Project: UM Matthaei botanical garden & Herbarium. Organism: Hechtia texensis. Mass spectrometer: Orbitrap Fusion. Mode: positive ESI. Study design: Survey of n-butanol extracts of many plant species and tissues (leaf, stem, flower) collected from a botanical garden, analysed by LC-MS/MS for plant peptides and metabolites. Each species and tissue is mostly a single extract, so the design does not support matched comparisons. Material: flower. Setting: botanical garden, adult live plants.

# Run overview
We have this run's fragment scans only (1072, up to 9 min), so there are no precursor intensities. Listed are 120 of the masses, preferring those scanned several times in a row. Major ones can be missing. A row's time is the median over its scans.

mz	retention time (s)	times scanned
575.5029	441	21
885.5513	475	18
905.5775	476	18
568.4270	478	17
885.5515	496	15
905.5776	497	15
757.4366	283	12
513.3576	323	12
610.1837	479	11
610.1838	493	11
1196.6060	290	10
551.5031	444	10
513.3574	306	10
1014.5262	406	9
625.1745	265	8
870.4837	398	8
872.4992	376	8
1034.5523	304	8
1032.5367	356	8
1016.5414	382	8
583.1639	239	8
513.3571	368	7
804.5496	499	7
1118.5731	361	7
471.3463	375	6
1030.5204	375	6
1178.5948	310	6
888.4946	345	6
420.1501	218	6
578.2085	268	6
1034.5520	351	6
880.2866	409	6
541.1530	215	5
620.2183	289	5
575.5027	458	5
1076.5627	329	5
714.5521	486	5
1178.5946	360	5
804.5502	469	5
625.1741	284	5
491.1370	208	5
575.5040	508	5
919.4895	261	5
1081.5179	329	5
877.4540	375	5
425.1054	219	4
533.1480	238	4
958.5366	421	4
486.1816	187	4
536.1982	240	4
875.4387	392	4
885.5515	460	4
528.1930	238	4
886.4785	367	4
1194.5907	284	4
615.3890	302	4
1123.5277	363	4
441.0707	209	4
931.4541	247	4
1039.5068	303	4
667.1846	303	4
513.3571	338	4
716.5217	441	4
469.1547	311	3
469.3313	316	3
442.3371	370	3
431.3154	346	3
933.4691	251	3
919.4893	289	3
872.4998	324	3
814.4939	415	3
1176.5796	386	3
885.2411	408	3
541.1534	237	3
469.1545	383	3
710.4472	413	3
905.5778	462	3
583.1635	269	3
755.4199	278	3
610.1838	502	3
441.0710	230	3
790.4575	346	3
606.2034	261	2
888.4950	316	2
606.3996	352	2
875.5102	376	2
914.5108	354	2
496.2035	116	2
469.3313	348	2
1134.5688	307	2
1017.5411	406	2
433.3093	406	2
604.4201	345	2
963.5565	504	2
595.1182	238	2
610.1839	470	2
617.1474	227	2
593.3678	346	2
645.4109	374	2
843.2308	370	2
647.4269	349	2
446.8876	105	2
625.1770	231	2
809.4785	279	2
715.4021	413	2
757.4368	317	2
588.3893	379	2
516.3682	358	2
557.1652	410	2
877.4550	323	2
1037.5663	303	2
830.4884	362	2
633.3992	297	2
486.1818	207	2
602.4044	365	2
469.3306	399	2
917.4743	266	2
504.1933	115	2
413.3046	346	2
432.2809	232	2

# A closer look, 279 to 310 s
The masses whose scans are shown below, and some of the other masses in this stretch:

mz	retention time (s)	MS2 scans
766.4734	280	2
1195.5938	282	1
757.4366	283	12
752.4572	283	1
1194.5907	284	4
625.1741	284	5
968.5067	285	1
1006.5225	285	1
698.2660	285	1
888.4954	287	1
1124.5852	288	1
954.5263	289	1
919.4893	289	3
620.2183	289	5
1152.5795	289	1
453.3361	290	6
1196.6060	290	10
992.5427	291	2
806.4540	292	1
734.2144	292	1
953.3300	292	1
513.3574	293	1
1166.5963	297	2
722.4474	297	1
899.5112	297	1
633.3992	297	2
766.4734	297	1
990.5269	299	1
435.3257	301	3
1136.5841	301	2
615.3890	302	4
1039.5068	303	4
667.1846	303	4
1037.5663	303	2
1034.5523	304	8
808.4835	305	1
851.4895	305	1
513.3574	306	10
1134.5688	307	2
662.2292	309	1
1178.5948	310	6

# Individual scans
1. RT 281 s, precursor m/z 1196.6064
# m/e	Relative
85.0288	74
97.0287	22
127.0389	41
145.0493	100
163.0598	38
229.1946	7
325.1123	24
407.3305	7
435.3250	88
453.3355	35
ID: Tentatively CC(=O)OCC1(C)C(OC2OC(CO)C(O)C(OC3OC(CO)C(O)C(O)C3O)C2O)C(O)CC2(C)C1CCC1(C)C2CC=C2C3CC(C)(C)CCC3(C(=O)OC3OC(COC4OC(CO)C(O)C(O)C4O)C(O)C(O)C3O)CCC21C or a related isomer (C56H90O26, [M+NH4]+). Likely class: Prenol lipids.
Assigned peaks:
- m/z 85.0288 C4H5O2+
- m/z 97.0287 C5H5O2+
- m/z 145.0493 C6H9O4+
- m/z 163.0598 C6H11O5+
- m/z 229.1946 C17H25+
- m/z 325.1123 C12H21O10+
- m/z 407.3305 C29H43O+
- m/z 435.3250 C30H43O2+
- m/z 453.3355 C30H45O3+

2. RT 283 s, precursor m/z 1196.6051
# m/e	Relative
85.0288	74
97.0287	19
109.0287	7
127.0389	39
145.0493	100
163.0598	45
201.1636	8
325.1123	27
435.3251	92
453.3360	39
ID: Tentatively CC(=O)OCC1(C)C(OC2OC(CO)C(O)C(OC3OC(CO)C(O)C(O)C3O)C2O)C(O)CC2(C)C1CCC1(C)C2CC=C2C3CC(C)(C)CCC3(C(=O)OC3OC(COC4OC(CO)C(O)C(O)C4O)C(O)C(O)C3O)CCC21C or a related isomer (C56H90O26, [M+NH4]+). Likely class: Prenol lipids.
Assigned peaks:
- m/z 85.0288 C4H5O2+
- m/z 97.0287 C5H5O2+
- m/z 109.0287 C6H5O2+
- m/z 145.0493 C6H9O4+
- m/z 163.0598 C6H11O5+
- m/z 201.1636 C15H21+
- m/z 325.1123 C12H21O10+
- m/z 435.3251 C30H43O2+
- m/z 453.3360 C30H45O3+

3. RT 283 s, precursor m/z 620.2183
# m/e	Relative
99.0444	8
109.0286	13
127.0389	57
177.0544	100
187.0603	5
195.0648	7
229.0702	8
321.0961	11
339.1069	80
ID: Likely formula C26H34O16 ([M+NH4]+, ion C26H38NO16+). Likely class: Cinnamic acids and derivatives.
Assigned peaks:
- m/z 99.0444 C5H7O2+
- m/z 109.0286 C6H5O2+
- m/z 177.0544 C10H9O3+
- m/z 187.0603 C8H11O5+
- m/z 195.0648 C10H11O4+
- m/z 229.0702 C10H13O6+
- m/z 321.0961 C16H17O7+
- m/z 339.1069 C16H19O8+

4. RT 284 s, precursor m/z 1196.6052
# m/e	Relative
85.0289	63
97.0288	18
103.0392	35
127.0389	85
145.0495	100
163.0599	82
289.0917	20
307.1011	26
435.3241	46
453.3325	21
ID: Likely formula C56H90O26 ([M+NH4]+, ion C56H94NO26+).
Assigned peaks:
- m/z 85.0289 C4H5O2+
- m/z 97.0288 C5H5O2+
- m/z 103.0392 C4H7O3+
- m/z 145.0495 C6H9O4+
- m/z 163.0599 C6H11O5+
- m/z 289.0917 C12H17O8+
- m/z 307.1011 C12H19O9+
- m/z 435.3241 C30H43O2+

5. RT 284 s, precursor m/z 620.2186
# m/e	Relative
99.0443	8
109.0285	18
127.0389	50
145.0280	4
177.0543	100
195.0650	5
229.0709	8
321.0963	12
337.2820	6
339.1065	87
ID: Likely formula C26H34O16 ([M+NH4]+, ion C26H38NO16+). Likely class: Cinnamic acids and derivatives.
Assigned peaks:
- m/z 99.0443 C5H7O2+
- m/z 109.0285 C6H5O2+
- m/z 145.0280 C9H5O2+
- m/z 177.0543 C10H9O3+
- m/z 195.0650 C10H11O4+
- m/z 229.0709 C10H13O6+
- m/z 321.0963 C16H17O7+
- m/z 339.1065 C16H19O8+

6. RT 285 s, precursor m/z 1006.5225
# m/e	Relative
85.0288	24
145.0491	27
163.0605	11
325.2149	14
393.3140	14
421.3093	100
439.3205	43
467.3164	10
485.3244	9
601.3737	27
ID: Likely formula C48H76O21 ([M+NH4]+, ion C48H80NO21+).
Assigned peaks:
- m/z 85.0288 C4H5O2+
- m/z 145.0491 C6H9O4+
- m/z 163.0605 C6H11O5+
- m/z 325.2149 C22H29O2+
- m/z 393.3140 C28H41O+
- m/z 421.3093 C29H41O2+
- m/z 439.3205 C29H43O3+
- m/z 467.3164 C30H43O4+
- m/z 485.3244 C30H45O5+
- m/z 601.3737 C35H53O8+

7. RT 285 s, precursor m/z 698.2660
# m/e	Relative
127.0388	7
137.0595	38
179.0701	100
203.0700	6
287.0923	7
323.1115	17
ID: Tentative composition C32H44NO16+. Another ion of the same compound would help confirm this.
Assigned peaks:
- m/z 137.0595 C8H9O2+
- m/z 179.0701 C10H11O3+
- m/z 203.0700 C12H11O3+
- m/z 287.0923 C16H15O5+
- m/z 323.1115 C16H19O7+

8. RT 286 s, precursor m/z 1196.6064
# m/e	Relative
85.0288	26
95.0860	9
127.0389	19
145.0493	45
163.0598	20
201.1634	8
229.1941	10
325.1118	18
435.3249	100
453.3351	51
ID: Tentatively CC(=O)OCC1(C)C(OC2OC(CO)C(O)C(OC3OC(CO)C(O)C(O)C3O)C2O)C(O)CC2(C)C1CCC1(C)C2CC=C2C3CC(C)(C)CCC3(C(=O)OC3OC(COC4OC(CO)C(O)C(O)C4O)C(O)C(O)C3O)CCC21C or a related isomer (C56H90O26, [M+NH4]+). Likely class: Prenol lipids.
Assigned peaks:
- m/z 85.0288 C4H5O2+
- m/z 95.0860 C7H11+
- m/z 145.0493 C6H9O4+
- m/z 163.0598 C6H11O5+
- m/z 201.1634 C15H21+
- m/z 325.1118 C12H21O10+
- m/z 435.3249 C30H43O2+
- m/z 453.3351 C30H45O3+

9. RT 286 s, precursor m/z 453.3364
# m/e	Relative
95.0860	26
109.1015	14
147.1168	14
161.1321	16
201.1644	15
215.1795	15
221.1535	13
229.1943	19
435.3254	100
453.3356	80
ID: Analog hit: Betulonic acid | C=C(C)C1CCC2(C(=O)O)CCC3(C)C(CCC4C5(C)CCC(=O)C(C)(C)C5CCC43C)C12 | [M+H]+ | delta -2.0157 | -H2. That gives C30H44O3 ([M+H]+). Treat the relationship as a lead only.
Assigned peaks:
- m/z 95.0860 C7H11+
- m/z 109.1015 C8H13+
- m/z 147.1168 C11H15+
- m/z 161.1321 C12H17+
- m/z 201.1644 C15H21+
- m/z 215.1795 C16H23+
- m/z 435.3254 C30H43O2+ (H2O lost)
- m/z 453.3356 C30H45O3+ (precursor)

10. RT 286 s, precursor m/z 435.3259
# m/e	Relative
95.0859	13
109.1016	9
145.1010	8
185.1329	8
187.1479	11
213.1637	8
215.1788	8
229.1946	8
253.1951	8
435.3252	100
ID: Ion formula C30H43O2+; adduct and structure open.
Assigned peaks:
- m/z 95.0859 C7H11+
- m/z 109.1016 C8H13+
- m/z 145.1010 C11H13+
- m/z 185.1329 C14H17+
- m/z 187.1479 C14H19+
- m/z 213.1637 C16H21+
- m/z 215.1788 C16H23+
- m/z 229.1946 C17H25+
- m/z 253.1951 C19H25+
- m/z 435.3252 C30H43O2+ (precursor)

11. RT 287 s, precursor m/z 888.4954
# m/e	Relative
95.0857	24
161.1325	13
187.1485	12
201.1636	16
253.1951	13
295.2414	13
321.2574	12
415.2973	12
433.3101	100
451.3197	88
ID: Likely formula C44H70O17 ([M+NH4]+, ion C44H74NO17+).
Structure candidates for C44H70O17 [M+NH4]+, most likely first:
- CC(=O)OCC1(C)CCC2(C(=O)OC3OC(CO)C(O)C(O)C3O)CCC3(C)C(=CCC4C5(C)CC(O)C(OC6OC(CO)C(O)C(O)C6O)C(C)(CO)C5CCC43C)C2C1 (0.15)
- other (0.85)
Assigned peaks:
- m/z 95.0857 C7H11+
- m/z 161.1325 C12H17+
- m/z 187.1485 C14H19+
- m/z 201.1636 C15H21+
- m/z 253.1951 C19H25+
- m/z 295.2414 C22H31+
- m/z 321.2574 C24H33+
- m/z 433.3101 C30H41O2+
- m/z 451.3197 C30H43O3+

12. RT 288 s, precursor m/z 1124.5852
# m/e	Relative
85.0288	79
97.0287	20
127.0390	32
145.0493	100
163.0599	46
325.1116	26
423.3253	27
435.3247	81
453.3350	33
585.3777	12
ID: Likely formula C53H86O24 ([M+NH4]+, ion C53H90NO24+).
Assigned peaks:
- m/z 85.0288 C4H5O2+
- m/z 97.0287 C5H5O2+
- m/z 145.0493 C6H9O4+
- m/z 163.0599 C6H11O5+
- m/z 325.1116 C12H21O10+
- m/z 423.3253 C29H43O2+
- m/z 435.3247 C30H43O2+
- m/z 453.3350 C30H45O3+

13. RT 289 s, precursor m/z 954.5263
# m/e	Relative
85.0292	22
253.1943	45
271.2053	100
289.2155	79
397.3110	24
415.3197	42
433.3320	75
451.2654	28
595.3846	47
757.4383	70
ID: By mass alone: 85.0292 C4H5O2+. No confident formula. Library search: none.

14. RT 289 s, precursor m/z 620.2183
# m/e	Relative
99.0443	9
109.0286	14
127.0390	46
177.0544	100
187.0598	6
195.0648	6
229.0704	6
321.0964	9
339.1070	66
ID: Likely formula C26H34O16 ([M+NH4]+, ion C26H38NO16+). Likely class: Cinnamic acids and derivatives.
Assigned peaks:
- m/z 99.0443 C5H7O2+
- m/z 109.0286 C6H5O2+
- m/z 177.0544 C10H9O3+
- m/z 187.0598 C8H11O5+
- m/z 195.0648 C10H11O4+
- m/z 229.0704 C10H13O6+
- m/z 321.0964 C16H17O7+
- m/z 339.1070 C16H19O8+

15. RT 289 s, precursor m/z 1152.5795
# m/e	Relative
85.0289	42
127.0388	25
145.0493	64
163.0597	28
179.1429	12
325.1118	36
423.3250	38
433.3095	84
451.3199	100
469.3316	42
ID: Likely formula C54H86O25 ([M+NH4]+, ion C54H90NO25+). Likely class: Prenol lipids.
Structure candidates for C54H86O25 [M+NH4]+, most likely first:
- CC1(C)CCC2(C(=O)OC3OC(COC4OC(CO)C(O)C(O)C4O)C(O)C(O)C3OC3OC(CO)C(O)C(O)C3O)CCC3(C)C(=CCC4C5(C)CCC(O)C(C)(C(=O)OC6OC(CO)C(O)C(O)C6O)C5CCC43C)C2C1 (0.11)
- Glanduloside A, CC1(C)CCC2(C(=O)OC3OC(COC4OC(CO)C(O)C(O)C4O)C(O)C(OC4OC(CO)C(O)C(O)C4O)C3O)CCC3(C)C(=CCC4C5(C)CCC(O)C(C)(C(=O)OC6OC(CO)C(O)C(O)C6O)C5CCC43C)C2C1 (0.10)
- CC1(C)CCC2(C(=O)OC3OC(COC4OC(CO)C(O)C(O)C4OC4OC(CO)C(O)C(O)C4O)C(O)C(O)C3O)CCC3(C)C(=CCC4C5(C)CCC(OC6OC(CO)C(O)C(O)C6O)C(C)(C(=O)O)C5CCC43C)C2C1 (0.09)
- vaccaroid A, CC1(C)CCC2(C(=O)OC3OC(COC4OC(CO)C(O)C(O)C4OC4OC(CO)C(O)C(O)C4O)C(O)C(OC4OC(CO)C(O)C(O)C4O)C3O)CCC3(C)C(=CCC4C5(C)CCC(O)C(C)(C(=O)O)C5CCC43C)C2C1 (0.03)
- other (0.67)
Assigned peaks:
- m/z 85.0289 C4H5O2+
- m/z 145.0493 C6H9O4+
- m/z 163.0597 C6H11O5+
- m/z 179.1429 C12H19O+
- m/z 325.1118 C12H21O10+
- m/z 423.3250 C29H43O2+
- m/z 433.3095 C30H41O2+
- m/z 451.3199 C30H43O3+
- m/z 469.3316 C30H45O4+

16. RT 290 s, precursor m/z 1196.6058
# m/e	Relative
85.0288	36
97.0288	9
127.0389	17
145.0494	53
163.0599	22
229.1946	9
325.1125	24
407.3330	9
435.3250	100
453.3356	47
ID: Tentatively CC(=O)OCC1(C)C(OC2OC(CO)C(O)C(OC3OC(CO)C(O)C(O)C3O)C2O)C(O)CC2(C)C1CCC1(C)C2CC=C2C3CC(C)(C)CCC3(C(=O)OC3OC(COC4OC(CO)C(O)C(O)C4O)C(O)C(O)C3O)CCC21C or a related isomer (C56H90O26, [M+NH4]+). Likely class: Prenol lipids.
Assigned peaks:
- m/z 85.0288 C4H5O2+
- m/z 97.0288 C5H5O2+
- m/z 145.0494 C6H9O4+
- m/z 163.0599 C6H11O5+
- m/z 229.1946 C17H25+
- m/z 325.1125 C12H21O10+
- m/z 407.3330 C29H43O+
- m/z 435.3250 C30H43O2+
- m/z 453.3356 C30H45O3+

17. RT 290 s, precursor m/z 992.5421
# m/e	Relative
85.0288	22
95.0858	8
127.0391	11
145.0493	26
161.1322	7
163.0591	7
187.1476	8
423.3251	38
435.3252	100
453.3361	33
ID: Likely formula C48H78O20 ([M+NH4]+, ion C48H82NO20+). Likely class: Steroids and steroid derivatives.
Assigned peaks:
- m/z 85.0288 C4H5O2+
- m/z 95.0858 C7H11+
- m/z 145.0493 C6H9O4+
- m/z 161.1322 C12H17+
- m/z 187.1476 C14H19+
- m/z 423.3251 C29H43O2+
- m/z 435.3252 C30H43O2+
- m/z 453.3361 C30H45O3+

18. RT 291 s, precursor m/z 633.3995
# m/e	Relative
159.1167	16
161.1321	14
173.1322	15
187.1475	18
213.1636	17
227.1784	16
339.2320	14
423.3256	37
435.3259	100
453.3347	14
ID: Tentative composition C36H57O9+.
Assigned peaks:
- m/z 159.1167 C12H15+
- m/z 161.1321 C12H17+
- m/z 173.1322 C13H17+
- m/z 187.1475 C14H19+
- m/z 213.1636 C16H21+
- m/z 339.2320 C23H31O2+
- m/z 423.3256 C29H43O2+
- m/z 435.3259 C30H43O2+
- m/z 453.3347 C30H45O3+

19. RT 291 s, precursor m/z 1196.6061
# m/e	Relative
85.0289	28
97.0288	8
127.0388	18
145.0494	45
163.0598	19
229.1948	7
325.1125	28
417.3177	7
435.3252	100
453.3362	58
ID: Tentatively CC(=O)OCC1(C)C(OC2OC(CO)C(O)C(OC3OC(CO)C(O)C(O)C3O)C2O)C(O)CC2(C)C1CCC1(C)C2CC=C2C3CC(C)(C)CCC3(C(=O)OC3OC(COC4OC(CO)C(O)C(O)C4O)C(O)C(O)C3O)CCC21C or a related isomer (C56H90O26, [M+NH4]+). Likely class: Prenol lipids.
Assigned peaks:
- m/z 85.0289 C4H5O2+
- m/z 97.0288 C5H5O2+
- m/z 145.0494 C6H9O4+
- m/z 163.0598 C6H11O5+
- m/z 229.1948 C17H25+
- m/z 325.1125 C12H21O10+
- m/z 417.3177 C30H41O+
- m/z 435.3252 C30H43O2+
- m/z 453.3362 C30H45O3+

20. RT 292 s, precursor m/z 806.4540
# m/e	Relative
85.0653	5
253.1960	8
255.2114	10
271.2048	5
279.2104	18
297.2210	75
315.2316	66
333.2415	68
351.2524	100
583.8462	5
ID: Tentative composition C39H68NO16+.
Assigned peaks:
- m/z 85.0653 C5H9O+
- m/z 253.1960 C19H25+
- m/z 255.2114 C19H27+
- m/z 271.2048 C19H27O+
- m/z 279.2104 C21H27+
- m/z 297.2210 C21H29O+
- m/z 315.2316 C21H31O2+
- m/z 333.2415 C21H33O3+
- m/z 351.2524 C21H35O4+

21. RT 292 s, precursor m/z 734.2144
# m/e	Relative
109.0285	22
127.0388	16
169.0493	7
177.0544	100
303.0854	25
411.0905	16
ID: Likely formula C30H36O20 ([M+NH4]+, ion C30H40NO20+).
Assigned peaks:
- m/z 109.0285 C6H5O2+
- m/z 169.0493 C8H9O4+
- m/z 177.0544 C10H9O3+
- m/z 303.0854 C16H15O6+
- m/z 411.0905 C18H19O11+

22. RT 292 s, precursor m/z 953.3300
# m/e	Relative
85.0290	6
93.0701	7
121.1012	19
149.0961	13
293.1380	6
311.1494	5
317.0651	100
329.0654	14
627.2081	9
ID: Likely formula C44H56O23 ([M+H]+, ion C44H57O23+). Likely class: Flavonoids.
Assigned peaks:
- m/z 85.0290 C4H5O2+
- m/z 93.0701 C7H9+
- m/z 121.1012 C9H13+
- m/z 149.0961 C10H13O+
- m/z 293.1380 C16H21O5+
- m/z 311.1494 C16H23O6+
- m/z 317.0651 C16H13O7+
- m/z 329.0654 C17H13O7+
- m/z 627.2081 C32H35O13+

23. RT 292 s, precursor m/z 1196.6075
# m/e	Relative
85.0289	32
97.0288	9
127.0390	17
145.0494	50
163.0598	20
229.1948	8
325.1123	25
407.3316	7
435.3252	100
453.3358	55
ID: Tentatively CC(=O)OCC1(C)C(OC2OC(CO)C(O)C(OC3OC(CO)C(O)C(O)C3O)C2O)C(O)CC2(C)C1CCC1(C)C2CC=C2C3CC(C)(C)CCC3(C(=O)OC3OC(COC4OC(CO)C(O)C(O)C4O)C(O)C(O)C3O)CCC21C or a related isomer (C56H90O26, [M+NH4]+). Likely class: Prenol lipids.
Assigned peaks:
- m/z 85.0289 C4H5O2+
- m/z 97.0288 C5H5O2+
- m/z 145.0494 C6H9O4+
- m/z 163.0598 C6H11O5+
- m/z 229.1948 C17H25+
- m/z 325.1123 C12H21O10+
- m/z 407.3316 C29H43O+
- m/z 435.3252 C30H43O2+
- m/z 453.3358 C30H45O3+

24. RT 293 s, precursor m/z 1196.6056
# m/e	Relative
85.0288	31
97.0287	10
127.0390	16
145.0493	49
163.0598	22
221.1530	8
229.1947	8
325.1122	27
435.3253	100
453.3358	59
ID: Tentatively CC(=O)OCC1(C)C(OC2OC(CO)C(O)C(OC3OC(CO)C(O)C(O)C3O)C2O)C(O)CC2(C)C1CCC1(C)C2CC=C2C3CC(C)(C)CCC3(C(=O)OC3OC(COC4OC(CO)C(O)C(O)C4O)C(O)C(O)C3O)CCC21C or a related isomer (C56H90O26, [M+NH4]+). Likely class: Prenol lipids.
Assigned peaks:
- m/z 85.0288 C4H5O2+
- m/z 97.0287 C5H5O2+
- m/z 145.0493 C6H9O4+
- m/z 163.0598 C6H11O5+
- m/z 221.1530 C14H21O2+
- m/z 229.1947 C17H25+
- m/z 325.1122 C12H21O10+
- m/z 435.3253 C30H43O2+
- m/z 453.3358 C30H45O3+

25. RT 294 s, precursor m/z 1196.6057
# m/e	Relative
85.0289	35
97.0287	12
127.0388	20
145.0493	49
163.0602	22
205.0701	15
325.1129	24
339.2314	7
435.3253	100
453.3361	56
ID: Tentatively CC(=O)OCC1(C)C(OC2OC(CO)C(O)C(OC3OC(CO)C(O)C(O)C3O)C2O)C(O)CC2(C)C1CCC1(C)C2CC=C2C3CC(C)(C)CCC3(C(=O)OC3OC(COC4OC(CO)C(O)C(O)C4O)C(O)C(O)C3O)CCC21C or a related isomer (C56H90O26, [M+NH4]+). Likely class: Prenol lipids.
Assigned peaks:
- m/z 85.0289 C4H5O2+
- m/z 97.0287 C5H5O2+
- m/z 145.0493 C6H9O4+
- m/z 163.0602 C6H11O5+
- m/z 205.0701 C8H13O6+
- m/z 325.1129 C12H21O10+
- m/z 339.2314 C23H31O2+
- m/z 435.3253 C30H43O2+
- m/z 453.3361 C30H45O3+

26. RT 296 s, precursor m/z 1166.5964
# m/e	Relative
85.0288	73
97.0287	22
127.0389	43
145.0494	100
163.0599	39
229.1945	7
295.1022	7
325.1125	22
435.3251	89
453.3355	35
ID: Tentatively COC(=O)C1(C)CCC2(C(=O)OC3OC(CO)C(O)C(O)C3O)CCC3(C)C(=CCC4C5(C)CCC(OC6OC(CO)C(O)C(O)C6OC6OC(CO)C(O)C(O)C6OC6OC(CO)C(O)C(O)C6O)C(C)(C)C5CCC43C)C2C1 or a related isomer (C55H88O25, [M+NH4]+).
Assigned peaks:
- m/z 85.0288 C4H5O2+
- m/z 97.0287 C5H5O2+
- m/z 145.0494 C6H9O4+
- m/z 163.0599 C6H11O5+
- m/z 229.1945 C17H25+
- m/z 295.1022 C11H19O9+
- m/z 325.1125 C12H21O10+
- m/z 435.3251 C30H43O2+
- m/z 453.3355 C30H45O3+

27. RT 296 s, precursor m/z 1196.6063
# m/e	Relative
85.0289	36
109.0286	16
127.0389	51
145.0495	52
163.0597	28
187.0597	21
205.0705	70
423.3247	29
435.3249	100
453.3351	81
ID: Tentatively CC(=O)OCC1(C)C(OC2OC(CO)C(O)C(OC3OC(CO)C(O)C(O)C3O)C2O)C(O)CC2(C)C1CCC1(C)C2CC=C2C3CC(C)(C)CCC3(C(=O)OC3OC(COC4OC(CO)C(O)C(O)C4O)C(O)C(O)C3O)CCC21C or a related isomer (C56H90O26, [M+NH4]+). Likely class: Prenol lipids.
Assigned peaks:
- m/z 85.0289 C4H5O2+
- m/z 109.0286 C6H5O2+
- m/z 145.0495 C6H9O4+
- m/z 163.0597 C6H11O5+
- m/z 187.0597 C8H11O5+
- m/z 205.0705 C8H13O6+
- m/z 423.3247 C29H43O2+
- m/z 435.3249 C30H43O2+
- m/z 453.3351 C30H45O3+

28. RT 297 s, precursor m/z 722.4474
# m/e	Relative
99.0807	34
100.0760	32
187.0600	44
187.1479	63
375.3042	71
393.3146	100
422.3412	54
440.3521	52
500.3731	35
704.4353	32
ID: Likely formula C39H63NO11 ([M+H]+, ion C39H64NO11+).
Assigned peaks:
- m/z 99.0807 C6H11O+
- m/z 100.0760 C5H10NO+
- m/z 187.0600 C8H11O5+
- m/z 187.1479 C14H19+
- m/z 375.3042 C28H39+
- m/z 393.3146 C28H41O+
- m/z 422.3412 C29H44NO+
- m/z 440.3521 C29H46NO2+
- m/z 500.3731 C31H50NO4+
- m/z 704.4353 C39H62NO10+ (H2O lost)

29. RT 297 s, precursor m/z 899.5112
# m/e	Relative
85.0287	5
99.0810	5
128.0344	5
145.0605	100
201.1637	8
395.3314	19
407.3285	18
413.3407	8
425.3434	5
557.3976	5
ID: By mass alone: 145.0605 C5H9N2O3+, 128.0344 C5H6NO3+, 99.0810 C6H11O+, 85.0287 C4H5O2+. No confident formula. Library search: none.

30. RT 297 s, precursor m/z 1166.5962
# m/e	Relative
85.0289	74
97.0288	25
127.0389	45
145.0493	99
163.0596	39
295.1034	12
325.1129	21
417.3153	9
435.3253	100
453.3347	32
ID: Tentatively COC(=O)C1(C)CCC2(C(=O)OC3OC(CO)C(O)C(O)C3O)CCC3(C)C(=CCC4C5(C)CCC(OC6OC(CO)C(O)C(O)C6OC6OC(CO)C(O)C(O)C6OC6OC(CO)C(O)C(O)C6O)C(C)(C)C5CCC43C)C2C1 or a related isomer (C55H88O25, [M+NH4]+).
Assigned peaks:
- m/z 85.0289 C4H5O2+
- m/z 97.0288 C5H5O2+
- m/z 145.0493 C6H9O4+
- m/z 163.0596 C6H11O5+
- m/z 295.1034 C11H19O9+
- m/z 325.1129 C12H21O10+
- m/z 417.3153 C30H41O+
- m/z 435.3253 C30H43O2+
- m/z 453.3347 C30H45O3+

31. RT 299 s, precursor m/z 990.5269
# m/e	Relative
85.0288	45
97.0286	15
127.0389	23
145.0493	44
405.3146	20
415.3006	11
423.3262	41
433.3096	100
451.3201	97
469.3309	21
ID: Likely formula C48H76O20 ([M+NH4]+, ion C48H80NO20+).
Assigned peaks:
- m/z 85.0288 C4H5O2+
- m/z 97.0286 C5H5O2+
- m/z 145.0493 C6H9O4+
- m/z 405.3146 C29H41O+
- m/z 415.3006 C30H39O+
- m/z 423.3262 C29H43O2+
- m/z 433.3096 C30H41O2+
- m/z 451.3201 C30H43O3+
- m/z 469.3309 C30H45O4+

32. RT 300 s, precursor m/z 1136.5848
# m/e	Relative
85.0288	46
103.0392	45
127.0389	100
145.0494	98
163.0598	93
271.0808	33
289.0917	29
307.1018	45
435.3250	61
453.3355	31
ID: Likely formula C54H86O24 ([M+NH4]+, ion C54H90NO24+).
Assigned peaks:
- m/z 85.0288 C4H5O2+
- m/z 103.0392 C4H7O3+
- m/z 145.0494 C6H9O4+
- m/z 163.0598 C6H11O5+
- m/z 271.0808 C12H15O7+
- m/z 289.0917 C12H17O8+
- m/z 307.1018 C12H19O9+
- m/z 435.3250 C30H43O2+
- m/z 453.3355 C30H45O3+

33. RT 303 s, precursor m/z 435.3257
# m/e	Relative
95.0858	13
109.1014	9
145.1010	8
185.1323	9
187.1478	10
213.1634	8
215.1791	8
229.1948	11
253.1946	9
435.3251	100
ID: Ion formula C30H43O2+; adduct and structure open.
Assigned peaks:
- m/z 95.0858 C7H11+
- m/z 109.1014 C8H13+
- m/z 145.1010 C11H13+
- m/z 185.1323 C14H17+
- m/z 187.1478 C14H19+
- m/z 213.1634 C16H21+
- m/z 215.1791 C16H23+
- m/z 229.1948 C17H25+
- m/z 253.1946 C19H25+
- m/z 435.3251 C30H43O2+ (precursor)

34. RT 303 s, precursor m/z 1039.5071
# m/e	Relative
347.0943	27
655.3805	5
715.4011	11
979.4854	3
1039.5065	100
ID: Likely formula C50H80O21 ([M+Na]+, ion C50H80NaO21+). Likely class: Prenol lipids.
Structure candidates for C50H80O21 [M+Na]+, most likely first:
- CC(=O)OCC1OC(OC2C(O)CC3(C)C(CCC4(C)C3CC=C3C5CC(C)(C)CCC5(C(=O)OC5OC(COC6OC(CO)C(O)C(O)C6O)C(O)C(O)C5O)CCC34C)C2(C)CO)C(O)C(O)C1O (0.17)
- CC(=O)OCC1(C)C(OC2OC(CO)C(O)C(O)C2O)C(O)CC2(C)C1CCC1(C)C2CC=C2C3CC(C)(C)CCC3(C(=O)OC3OC(COC4OC(CO)C(O)C(O)C4O)C(O)C(O)C3O)CCC21C (in silico) (0.09)
- other (0.74)
Assigned peaks:
- m/z 347.0943 C12H20NaO10+
- m/z 655.3805 C36H56NaO9+
- m/z 715.4011 C38H60NaO11+
- m/z 979.4854 C48H76NaO19+ (C2H4O2 lost)
- m/z 1039.5065 C50H80NaO21+ (precursor)

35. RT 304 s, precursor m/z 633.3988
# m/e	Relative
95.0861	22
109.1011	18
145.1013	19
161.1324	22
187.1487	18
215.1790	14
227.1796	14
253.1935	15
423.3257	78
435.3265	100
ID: Tentative composition C36H57O9+.
Assigned peaks:
- m/z 95.0861 C7H11+
- m/z 109.1011 C8H13+
- m/z 145.1013 C11H13+
- m/z 161.1324 C12H17+
- m/z 187.1487 C14H19+
- m/z 215.1790 C16H23+
- m/z 227.1796 C17H23+
- m/z 423.3257 C29H43O2+
- m/z 435.3265 C30H43O2+

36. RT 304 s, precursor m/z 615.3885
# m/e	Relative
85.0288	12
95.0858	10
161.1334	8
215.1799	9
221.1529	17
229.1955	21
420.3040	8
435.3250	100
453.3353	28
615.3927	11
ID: Ion formula C36H55O8+; adduct and structure open.
Assigned peaks:
- m/z 85.0288 C4H5O2+
- m/z 95.0858 C7H11+
- m/z 161.1334 C12H17+
- m/z 215.1799 C16H23+
- m/z 221.1529 C14H21O2+
- m/z 229.1955 C17H25+
- m/z 435.3250 C30H43O2+
- m/z 453.3353 C30H45O3+
- m/z 615.3927 C36H55O8+ (precursor)

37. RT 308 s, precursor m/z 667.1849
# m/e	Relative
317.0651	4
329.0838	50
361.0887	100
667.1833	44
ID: Ion formula C28H36NaO17+; adduct and structure open.
Assigned peaks:
- m/z 329.0838 C12H18NaO9+
- m/z 361.0887 C16H18NaO8+
- m/z 667.1833 C28H36NaO17+ (precursor)

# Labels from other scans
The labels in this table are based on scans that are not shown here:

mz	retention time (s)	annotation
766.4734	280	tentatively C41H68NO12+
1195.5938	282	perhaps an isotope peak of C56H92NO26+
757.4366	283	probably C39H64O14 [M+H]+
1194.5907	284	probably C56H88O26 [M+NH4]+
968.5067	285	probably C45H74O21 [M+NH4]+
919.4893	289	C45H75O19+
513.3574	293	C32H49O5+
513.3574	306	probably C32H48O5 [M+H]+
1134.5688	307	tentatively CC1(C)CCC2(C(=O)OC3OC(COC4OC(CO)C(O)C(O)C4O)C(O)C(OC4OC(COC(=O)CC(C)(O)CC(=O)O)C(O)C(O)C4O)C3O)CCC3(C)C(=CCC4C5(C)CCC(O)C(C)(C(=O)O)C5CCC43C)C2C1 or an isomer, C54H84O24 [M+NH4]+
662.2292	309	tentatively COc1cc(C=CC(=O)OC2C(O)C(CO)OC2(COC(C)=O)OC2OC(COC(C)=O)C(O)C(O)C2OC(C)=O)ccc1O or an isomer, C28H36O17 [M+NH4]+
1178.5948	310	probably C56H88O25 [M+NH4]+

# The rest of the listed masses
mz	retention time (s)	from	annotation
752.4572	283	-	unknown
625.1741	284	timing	probably [M+Na]+ of the molecule that gives 620.2183 (C26H34O16)
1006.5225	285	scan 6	probably C48H76O21 [M+NH4]+
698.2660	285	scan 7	tentatively C32H44NO16+
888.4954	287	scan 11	probably C44H70O17 [M+NH4]+
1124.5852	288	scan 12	probably C53H86O24 [M+NH4]+
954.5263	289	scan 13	unknown
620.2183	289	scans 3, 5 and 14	probably C26H34O16 [M+NH4]+
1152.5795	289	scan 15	probably C54H86O25 [M+NH4]+
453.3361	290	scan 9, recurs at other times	probably C30H44O3 [M+H]+ (perhaps background, or a peak's tail)
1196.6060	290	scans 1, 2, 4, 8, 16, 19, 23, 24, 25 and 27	tentatively CC(=O)OCC1(C)C(OC2OC(CO)C(O)C(OC3OC(CO)C(O)C(O)C3O)C2O)C(O)CC2(C)C1CCC1(C)C2CC=C2C3CC(C)(C)CCC3(C(=O)OC3OC(COC4OC(CO)C(O)C(O)C4O)C(O)C(O)C3O)CCC21C or an isomer, C56H90O26 [M+NH4]+
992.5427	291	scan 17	probably C48H78O20 [M+NH4]+
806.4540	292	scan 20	tentatively C39H68NO16+
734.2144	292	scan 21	probably C30H36O20 [M+NH4]+
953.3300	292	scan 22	probably C44H56O23 [M+H]+
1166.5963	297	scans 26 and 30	tentatively COC(=O)C1(C)CCC2(C(=O)OC3OC(CO)C(O)C(O)C3O)CCC3(C)C(=CCC4C5(C)CCC(OC6OC(CO)C(O)C(O)C6OC6OC(CO)C(O)C(O)C6OC6OC(CO)C(O)C(O)C6O)C(C)(C)C5CCC43C)C2C1 or an isomer, C55H88O25 [M+NH4]+
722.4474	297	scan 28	probably C39H63NO11 [M+H]+
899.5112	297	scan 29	unknown
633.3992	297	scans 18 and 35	tentatively C36H57O9+
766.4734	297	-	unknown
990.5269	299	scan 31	probably C48H76O20 [M+NH4]+
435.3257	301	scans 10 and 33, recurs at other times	C30H43O2+ (perhaps background, or a peak's tail)
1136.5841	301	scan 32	probably C54H86O24 [M+NH4]+
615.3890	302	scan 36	C36H55O8+
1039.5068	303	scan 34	probably C50H80O21 [M+Na]+
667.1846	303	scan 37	C28H36NaO17+
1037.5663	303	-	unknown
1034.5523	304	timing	probably [M+NH4]+ of the molecule that gives 1039.5068 (C50H80O21)
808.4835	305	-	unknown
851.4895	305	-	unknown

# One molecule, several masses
- At 289 s, 2 masses probably come from one molecule, C26H34O16: 620.2183 [M+NH4]+ and 625.1741 [M+Na]+.
- At 303 s, 2 masses probably come from one molecule, C50H80O21: 1039.5068 [M+Na]+ and 1034.5523 [M+NH4]+.